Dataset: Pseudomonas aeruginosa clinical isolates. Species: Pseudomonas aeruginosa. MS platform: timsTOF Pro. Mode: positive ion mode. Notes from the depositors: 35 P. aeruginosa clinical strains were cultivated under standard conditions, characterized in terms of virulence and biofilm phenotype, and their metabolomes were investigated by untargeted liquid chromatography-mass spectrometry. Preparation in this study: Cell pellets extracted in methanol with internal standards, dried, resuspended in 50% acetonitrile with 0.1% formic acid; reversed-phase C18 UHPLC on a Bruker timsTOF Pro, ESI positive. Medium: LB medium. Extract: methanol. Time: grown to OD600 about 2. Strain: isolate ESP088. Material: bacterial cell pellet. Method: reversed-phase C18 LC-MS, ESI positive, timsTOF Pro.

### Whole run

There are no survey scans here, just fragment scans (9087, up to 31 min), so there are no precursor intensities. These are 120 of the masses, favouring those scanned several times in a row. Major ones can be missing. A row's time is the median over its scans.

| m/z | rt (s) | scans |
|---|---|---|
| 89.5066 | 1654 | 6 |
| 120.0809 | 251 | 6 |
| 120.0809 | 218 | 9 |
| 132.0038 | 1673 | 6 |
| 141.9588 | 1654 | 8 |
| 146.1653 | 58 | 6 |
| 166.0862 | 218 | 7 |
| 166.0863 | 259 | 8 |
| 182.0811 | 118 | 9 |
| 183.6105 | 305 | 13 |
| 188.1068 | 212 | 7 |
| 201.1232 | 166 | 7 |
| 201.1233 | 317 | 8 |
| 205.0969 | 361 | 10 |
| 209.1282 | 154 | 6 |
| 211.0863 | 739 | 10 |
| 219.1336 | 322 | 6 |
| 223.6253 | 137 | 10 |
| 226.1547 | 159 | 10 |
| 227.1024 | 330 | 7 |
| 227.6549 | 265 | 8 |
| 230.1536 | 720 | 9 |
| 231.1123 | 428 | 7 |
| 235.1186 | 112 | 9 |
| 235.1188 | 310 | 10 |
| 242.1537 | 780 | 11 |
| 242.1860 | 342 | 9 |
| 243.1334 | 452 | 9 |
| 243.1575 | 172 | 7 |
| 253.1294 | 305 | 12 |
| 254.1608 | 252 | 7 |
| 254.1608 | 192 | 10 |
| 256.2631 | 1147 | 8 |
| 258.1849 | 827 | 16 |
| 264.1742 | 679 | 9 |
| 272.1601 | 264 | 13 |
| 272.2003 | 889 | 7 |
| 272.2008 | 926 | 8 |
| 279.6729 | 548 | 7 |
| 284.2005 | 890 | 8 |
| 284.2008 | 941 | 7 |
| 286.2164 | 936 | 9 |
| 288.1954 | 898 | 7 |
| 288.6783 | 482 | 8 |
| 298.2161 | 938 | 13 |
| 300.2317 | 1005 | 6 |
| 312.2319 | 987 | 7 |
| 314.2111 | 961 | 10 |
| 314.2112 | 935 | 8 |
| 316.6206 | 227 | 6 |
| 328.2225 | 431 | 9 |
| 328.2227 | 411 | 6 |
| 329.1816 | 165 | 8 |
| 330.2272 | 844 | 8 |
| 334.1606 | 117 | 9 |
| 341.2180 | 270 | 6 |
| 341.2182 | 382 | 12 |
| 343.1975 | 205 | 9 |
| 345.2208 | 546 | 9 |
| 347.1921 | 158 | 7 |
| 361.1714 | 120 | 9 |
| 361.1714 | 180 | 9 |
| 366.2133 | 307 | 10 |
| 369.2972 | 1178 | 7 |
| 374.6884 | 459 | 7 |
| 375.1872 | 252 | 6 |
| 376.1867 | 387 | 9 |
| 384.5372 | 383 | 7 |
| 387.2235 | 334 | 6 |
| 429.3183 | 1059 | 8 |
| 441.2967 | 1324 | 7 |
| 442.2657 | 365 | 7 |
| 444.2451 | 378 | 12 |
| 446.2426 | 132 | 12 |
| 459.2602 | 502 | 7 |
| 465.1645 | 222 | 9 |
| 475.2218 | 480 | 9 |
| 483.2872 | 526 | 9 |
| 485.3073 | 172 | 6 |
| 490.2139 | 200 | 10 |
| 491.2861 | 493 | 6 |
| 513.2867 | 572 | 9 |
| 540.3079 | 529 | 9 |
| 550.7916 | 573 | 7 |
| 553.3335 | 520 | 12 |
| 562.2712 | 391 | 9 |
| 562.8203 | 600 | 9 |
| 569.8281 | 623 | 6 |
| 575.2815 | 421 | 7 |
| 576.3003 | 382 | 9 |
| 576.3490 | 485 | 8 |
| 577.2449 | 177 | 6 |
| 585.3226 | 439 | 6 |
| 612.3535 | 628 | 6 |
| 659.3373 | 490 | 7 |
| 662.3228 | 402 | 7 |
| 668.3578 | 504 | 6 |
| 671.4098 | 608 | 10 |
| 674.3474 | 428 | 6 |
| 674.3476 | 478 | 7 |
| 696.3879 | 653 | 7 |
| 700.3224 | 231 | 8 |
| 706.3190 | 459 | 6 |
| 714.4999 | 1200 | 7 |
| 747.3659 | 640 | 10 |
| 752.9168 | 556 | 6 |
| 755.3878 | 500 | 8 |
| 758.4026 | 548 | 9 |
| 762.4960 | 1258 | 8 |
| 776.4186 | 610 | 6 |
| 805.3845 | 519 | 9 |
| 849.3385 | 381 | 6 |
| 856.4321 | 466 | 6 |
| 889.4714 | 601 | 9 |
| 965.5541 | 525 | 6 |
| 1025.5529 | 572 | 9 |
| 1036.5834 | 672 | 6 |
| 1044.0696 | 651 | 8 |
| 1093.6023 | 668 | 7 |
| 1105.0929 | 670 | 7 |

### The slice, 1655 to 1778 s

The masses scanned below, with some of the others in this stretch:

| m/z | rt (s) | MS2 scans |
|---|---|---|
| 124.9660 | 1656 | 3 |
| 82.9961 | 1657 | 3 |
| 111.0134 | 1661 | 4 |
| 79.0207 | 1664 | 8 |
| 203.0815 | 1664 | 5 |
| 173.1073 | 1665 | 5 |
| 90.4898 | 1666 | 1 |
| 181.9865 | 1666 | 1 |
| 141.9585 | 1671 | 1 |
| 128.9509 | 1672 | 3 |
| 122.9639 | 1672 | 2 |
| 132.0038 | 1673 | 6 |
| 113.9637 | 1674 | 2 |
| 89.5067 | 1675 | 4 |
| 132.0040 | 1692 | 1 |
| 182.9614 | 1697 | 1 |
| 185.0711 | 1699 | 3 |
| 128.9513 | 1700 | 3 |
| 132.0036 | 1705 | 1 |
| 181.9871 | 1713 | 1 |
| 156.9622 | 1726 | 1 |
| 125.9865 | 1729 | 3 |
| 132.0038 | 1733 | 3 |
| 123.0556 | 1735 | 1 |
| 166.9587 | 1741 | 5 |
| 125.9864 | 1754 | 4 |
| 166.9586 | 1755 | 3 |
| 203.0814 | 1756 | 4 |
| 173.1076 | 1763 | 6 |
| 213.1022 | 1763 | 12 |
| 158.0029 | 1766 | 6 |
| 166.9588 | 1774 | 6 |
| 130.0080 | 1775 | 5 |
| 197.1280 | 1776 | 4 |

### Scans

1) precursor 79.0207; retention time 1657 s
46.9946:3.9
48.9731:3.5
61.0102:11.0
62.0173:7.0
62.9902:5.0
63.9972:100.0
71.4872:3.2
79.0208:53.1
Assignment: Likely Dimethyl sulfoxide, C[S+](C)[O-] (C2H6OS, [M+H]+).
Peak assignments: 61.0102 = C2H5S+ (H2O lost); 62.9902 = CH3OS+ (CH4 lost); 79.0208 = precursor
Possible structures for C2H6OS [M+H]+ (probability): Dimethyl sulfoxide, C[S+](C)[O-]: 78%; not listed: 22%

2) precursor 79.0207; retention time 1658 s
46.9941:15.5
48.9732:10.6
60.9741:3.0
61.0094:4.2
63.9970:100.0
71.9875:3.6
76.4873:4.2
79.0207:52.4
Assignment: Ion formula probably C2H7OS+. A better scan would help confirm this.
Peak assignments: 46.9941 = CH3S+ (CH4O lost); 79.0207 = precursor
Possible structures for C2H6OS [M+H]+ (probability): Dimethyl sulfoxide, C[S+](C)[O-]: 15%; 2-Mercaptoethanol, OCCS: 6%; methylsulfanyloxymethane, COSC: 4%; C=S(C)O: 3%; 1-sulfanylethanol, CC(O)S: 3%; not listed: 69%

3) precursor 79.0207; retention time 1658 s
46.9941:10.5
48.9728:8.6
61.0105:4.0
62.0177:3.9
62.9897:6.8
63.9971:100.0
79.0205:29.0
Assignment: Ion formula probably C2H7OS+. A better scan would help confirm this.
Peak assignments: 46.9941 = CH3S+ (CH4O lost); 62.9897 = CH3OS+ (CH4 lost); 79.0205 = precursor
Possible structures for C2H6OS [M+H]+ (probability): Dimethyl sulfoxide, C[S+](C)[O-]: 15%; 2-Mercaptoethanol, OCCS: 6%; methylsulfanyloxymethane, COSC: 4%; C=S(C)O: 3%; 1-sulfanylethanol, CC(O)S: 3%; not listed: 69%

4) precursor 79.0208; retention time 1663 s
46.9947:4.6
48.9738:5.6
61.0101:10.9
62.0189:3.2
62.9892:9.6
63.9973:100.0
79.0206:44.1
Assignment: Likely Dimethyl sulfoxide, C[S+](C)[O-] (C2H6OS, [M+H]+).
Peak assignments: 46.9947 = CH3S+ (CH4O lost); 48.9738 = HOS+ (C2H6 lost); 61.0101 = C2H5S+ (H2O lost); 62.9892 = CH3OS+ (CH4 lost); 79.0206 = precursor
Possible structures for C2H6OS [M+H]+ (probability): Dimethyl sulfoxide, C[S+](C)[O-]: 78%; not listed: 22%

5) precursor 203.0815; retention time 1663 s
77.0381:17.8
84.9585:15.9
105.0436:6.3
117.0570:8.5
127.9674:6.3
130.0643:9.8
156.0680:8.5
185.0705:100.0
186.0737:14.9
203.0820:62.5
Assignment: Likely Vasicinone, O=c1c2ccccc2nc2n1CCC2O (C11H10N2O2, [M+H]+). Likely class: Diazanaphthalenes. A better scan would help confirm this.
Peak assignments: 77.0381 = C6H5+ phenyl; 130.0643 = C9H8N+ (C2H3NO2 lost); 185.0705 = C11H9N2O+ (H2O lost); 203.0820 = precursor
Possible structures for C11H10N2O2 [M+H]+ (probability): Vasicinone, O=c1c2ccccc2nc2n1CCC2O: 83%; not listed: 17%

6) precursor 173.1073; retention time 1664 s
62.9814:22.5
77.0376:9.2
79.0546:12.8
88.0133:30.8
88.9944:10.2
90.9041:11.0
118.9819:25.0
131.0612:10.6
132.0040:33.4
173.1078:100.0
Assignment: Ion formula probably C11H13N2+. A better scan would help confirm this. Much of the strong signal is not assigned to this ion.

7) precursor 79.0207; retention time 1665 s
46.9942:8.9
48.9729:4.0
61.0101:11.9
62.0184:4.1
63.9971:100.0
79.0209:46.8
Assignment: Likely Dimethyl sulfoxide, C[S+](C)[O-] (C2H6OS, [M+H]+).
Peak assignments: 46.9942 = CH3S+ (CH4O lost); 61.0101 = C2H5S+ (H2O lost); 79.0209 = precursor
Possible structures for C2H6OS [M+H]+ (probability): Dimethyl sulfoxide, C[S+](C)[O-]: 78%; not listed: 22%

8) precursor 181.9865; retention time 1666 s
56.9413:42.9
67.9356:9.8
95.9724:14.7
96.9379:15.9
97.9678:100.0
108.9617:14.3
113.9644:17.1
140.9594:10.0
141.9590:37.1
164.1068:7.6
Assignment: Likely inorganic or metal-containing ion.

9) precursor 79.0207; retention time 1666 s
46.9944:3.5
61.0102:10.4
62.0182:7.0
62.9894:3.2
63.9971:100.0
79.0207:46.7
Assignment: Likely Dimethyl sulfoxide, C[S+](C)[O-] (C2H6OS, [M+H]+).
Peak assignments: 61.0102 = C2H5S+ (H2O lost); 79.0207 = precursor
Possible structures for C2H6OS [M+H]+ (probability): Dimethyl sulfoxide, C[S+](C)[O-]: 78%; not listed: 22%

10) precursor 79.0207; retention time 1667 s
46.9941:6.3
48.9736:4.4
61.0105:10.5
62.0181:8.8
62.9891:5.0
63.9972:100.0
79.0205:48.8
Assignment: Likely Dimethyl sulfoxide, C[S+](C)[O-] (C2H6OS, [M+H]+).
Peak assignments: 46.9941 = CH3S+ (CH4O lost); 48.9736 = HOS+ (C2H6 lost); 61.0105 = C2H5S+ (H2O lost); 62.9891 = CH3OS+ (CH4 lost); 79.0205 = precursor
Possible structures for C2H6OS [M+H]+ (probability): Dimethyl sulfoxide, C[S+](C)[O-]: 78%; not listed: 22%

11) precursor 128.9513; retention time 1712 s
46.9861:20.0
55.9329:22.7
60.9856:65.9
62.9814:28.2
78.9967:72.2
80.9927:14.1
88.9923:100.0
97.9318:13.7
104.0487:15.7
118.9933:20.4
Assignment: Likely inorganic or metal-containing ion. A better scan would help confirm this.

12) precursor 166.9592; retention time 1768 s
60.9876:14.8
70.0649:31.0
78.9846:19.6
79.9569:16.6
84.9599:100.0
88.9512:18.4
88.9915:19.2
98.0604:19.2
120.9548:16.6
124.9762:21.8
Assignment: Likely inorganic or metal-containing ion.

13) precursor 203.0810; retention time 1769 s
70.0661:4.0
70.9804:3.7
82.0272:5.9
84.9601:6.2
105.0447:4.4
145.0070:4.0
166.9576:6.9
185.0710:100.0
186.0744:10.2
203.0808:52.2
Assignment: Tentatively Vasicinone, O=c1c2ccccc2nc2n1CCC2O (C11H10N2O2, [M+H]+). Likely class: Diazanaphthalenes.
Peak assignments: 105.0447 = C6H5N2+ (C5H6O2 lost); 185.0710 = C11H9N2O+ (H2O lost); 203.0808 = precursor
Possible structures for C11H10N2O2 [M+H]+ (probability): Vasicinone, O=c1c2ccccc2nc2n1CCC2O: 61%; not listed: 39%

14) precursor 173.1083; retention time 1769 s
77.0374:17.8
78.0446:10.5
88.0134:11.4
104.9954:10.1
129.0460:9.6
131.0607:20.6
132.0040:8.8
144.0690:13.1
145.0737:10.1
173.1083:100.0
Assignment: Mass differences fit C3H6 to 131.0607. By mass alone: 131.0607 C8H7N2+. Formula: undetermined. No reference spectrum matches.

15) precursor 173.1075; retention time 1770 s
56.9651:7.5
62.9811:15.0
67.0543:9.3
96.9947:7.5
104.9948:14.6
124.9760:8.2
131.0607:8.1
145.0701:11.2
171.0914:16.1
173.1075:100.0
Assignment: Ion formula probably C11H13N2+.

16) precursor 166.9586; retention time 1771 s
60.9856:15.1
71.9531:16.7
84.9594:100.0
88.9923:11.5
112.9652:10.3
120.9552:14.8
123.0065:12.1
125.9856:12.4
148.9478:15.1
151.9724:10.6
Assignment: Likely inorganic or metal-containing ion.

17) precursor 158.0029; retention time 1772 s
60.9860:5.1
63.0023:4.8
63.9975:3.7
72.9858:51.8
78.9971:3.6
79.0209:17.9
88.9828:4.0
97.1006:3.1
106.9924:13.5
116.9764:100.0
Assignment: Likely inorganic or metal-containing ion.

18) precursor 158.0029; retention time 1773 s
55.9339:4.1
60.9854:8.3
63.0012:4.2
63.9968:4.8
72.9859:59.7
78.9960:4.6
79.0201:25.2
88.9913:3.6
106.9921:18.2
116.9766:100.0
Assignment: Likely inorganic or metal-containing ion.

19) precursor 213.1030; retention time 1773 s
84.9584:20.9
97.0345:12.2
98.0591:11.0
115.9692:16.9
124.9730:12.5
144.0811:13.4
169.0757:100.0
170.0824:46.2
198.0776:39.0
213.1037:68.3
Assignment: The ion is C13H13N2O+. A better scan would help confirm this.

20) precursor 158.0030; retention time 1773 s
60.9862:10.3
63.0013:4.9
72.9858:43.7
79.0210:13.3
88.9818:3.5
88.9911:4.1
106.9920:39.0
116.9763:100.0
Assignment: Likely inorganic or metal-containing ion.

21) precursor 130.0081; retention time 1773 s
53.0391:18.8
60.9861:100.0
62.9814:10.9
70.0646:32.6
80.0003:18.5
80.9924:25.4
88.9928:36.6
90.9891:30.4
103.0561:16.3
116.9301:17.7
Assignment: By mass alone: 53.0391 C4H5+. Formula: undetermined. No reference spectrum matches.

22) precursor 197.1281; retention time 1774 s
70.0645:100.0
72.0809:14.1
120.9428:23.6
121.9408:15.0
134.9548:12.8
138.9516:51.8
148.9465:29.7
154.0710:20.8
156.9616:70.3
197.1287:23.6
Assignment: C10H17N2O2+; most likely C10H16N2O2 as [M+H]+. No structure assigned. Much of the strong signal is not assigned to this ion.

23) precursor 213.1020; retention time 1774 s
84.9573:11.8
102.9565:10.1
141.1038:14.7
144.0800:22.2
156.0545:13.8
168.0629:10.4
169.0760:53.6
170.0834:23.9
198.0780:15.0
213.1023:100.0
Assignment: Tentatively Harmine, COc1ccc2c(c1)[nH]c1c(C)nccc12 or a related isomer (C13H12N2O, [M+H]+).

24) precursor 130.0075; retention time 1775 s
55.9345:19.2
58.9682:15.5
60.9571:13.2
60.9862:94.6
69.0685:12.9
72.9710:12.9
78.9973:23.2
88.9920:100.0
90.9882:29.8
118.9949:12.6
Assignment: Formula: undetermined. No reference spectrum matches.

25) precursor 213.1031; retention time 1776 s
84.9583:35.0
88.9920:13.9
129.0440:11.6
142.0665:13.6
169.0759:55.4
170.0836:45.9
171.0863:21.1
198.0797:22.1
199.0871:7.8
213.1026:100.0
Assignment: Tentatively Harmine, COc1ccc2c(c1)[nH]c1c(C)nccc12 or a related isomer (C13H12N2O, [M+H]+). A better scan would help confirm this.
Peak assignments: 129.0440 = C8H5N2+ (C5H8O lost); 169.0759 = C11H9N2+ (C2H4O lost); 170.0836 = C11H10N2+•; 198.0797 = C12H10N2O+•; 199.0871 = C12H11N2O+ (CH2 lost); 213.1026 = precursor
Possible structures for C13H12N2O [M+H]+ (probability): Harmine, COc1ccc2c(c1)[nH]c1c(C)nccc12: 39%; 7-methoxy-1-methyl-2H-pyrido[3,4-b]indole, COc1ccc2c3cc[nH]c(C)c-3nc2c1: 12%; 6-Methoxyharman, COc1ccc2[nH]c3c(C)nccc3c2c1: 10%; 7-methoxy-1-methyl-5H-pyrido[4,3-b]indole, COc1ccc2c(c1)[nH]c1ccnc(C)c12: 3%; not listed: 36%

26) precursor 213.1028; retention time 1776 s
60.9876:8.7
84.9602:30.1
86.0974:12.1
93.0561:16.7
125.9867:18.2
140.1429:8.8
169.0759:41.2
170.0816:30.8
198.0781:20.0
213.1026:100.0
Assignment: Ion formula probably C13H13N2O+.

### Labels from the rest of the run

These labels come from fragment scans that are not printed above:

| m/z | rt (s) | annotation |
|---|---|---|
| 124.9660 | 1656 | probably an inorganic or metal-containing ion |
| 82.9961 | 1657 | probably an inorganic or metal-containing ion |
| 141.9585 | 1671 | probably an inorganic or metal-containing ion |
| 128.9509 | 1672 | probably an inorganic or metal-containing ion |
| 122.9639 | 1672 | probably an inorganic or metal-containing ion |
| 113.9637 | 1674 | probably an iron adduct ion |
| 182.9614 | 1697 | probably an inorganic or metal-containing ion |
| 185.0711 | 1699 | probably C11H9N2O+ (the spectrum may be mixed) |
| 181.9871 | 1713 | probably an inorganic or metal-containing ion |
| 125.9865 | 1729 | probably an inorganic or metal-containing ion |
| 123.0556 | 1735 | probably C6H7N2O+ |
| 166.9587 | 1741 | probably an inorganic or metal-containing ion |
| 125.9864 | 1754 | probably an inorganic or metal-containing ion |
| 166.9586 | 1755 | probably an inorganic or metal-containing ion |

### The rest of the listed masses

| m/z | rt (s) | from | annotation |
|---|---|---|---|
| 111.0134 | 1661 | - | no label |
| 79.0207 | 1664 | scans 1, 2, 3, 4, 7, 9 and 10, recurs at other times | likely Dimethyl sulfoxide, C2H6OS [M+H]+, usually a lab contaminant (perhaps background, or a peak's tail) |
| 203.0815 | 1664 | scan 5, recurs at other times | likely Vasicinone, C11H10N2O2 [M+H]+ (perhaps background, or a peak's tail) |
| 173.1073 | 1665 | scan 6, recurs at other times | tentatively C11H13N2+ (the spectrum may be mixed) (perhaps background, or a peak's tail) |
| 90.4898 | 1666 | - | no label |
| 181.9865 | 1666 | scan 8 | probably an inorganic or metal-containing ion |
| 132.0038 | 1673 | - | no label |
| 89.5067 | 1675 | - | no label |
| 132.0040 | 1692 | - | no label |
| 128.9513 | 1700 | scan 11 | probably an inorganic or metal-containing ion |
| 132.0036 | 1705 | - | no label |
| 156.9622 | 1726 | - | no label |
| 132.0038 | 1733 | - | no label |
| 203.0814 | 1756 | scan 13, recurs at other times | tentatively Vasicinone, C11H10N2O2 [M+H]+ (perhaps background, or a peak's tail) |
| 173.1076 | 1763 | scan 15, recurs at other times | tentatively C11H13N2+ (perhaps background, or a peak's tail) |
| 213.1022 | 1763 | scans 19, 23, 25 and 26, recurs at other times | tentatively Harmine or an isomer, C13H12N2O [M+H]+ (perhaps background, or a peak's tail) |
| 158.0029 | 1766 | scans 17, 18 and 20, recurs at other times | probably an inorganic or metal-containing ion (perhaps background, or a peak's tail) |
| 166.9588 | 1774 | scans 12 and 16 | probably an inorganic or metal-containing ion |
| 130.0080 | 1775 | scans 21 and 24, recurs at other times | no label (perhaps background, or a peak's tail) |
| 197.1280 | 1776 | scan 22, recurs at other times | probably C10H16N2O2 [M+H]+ (the spectrum may be mixed) (perhaps background, or a peak's tail) |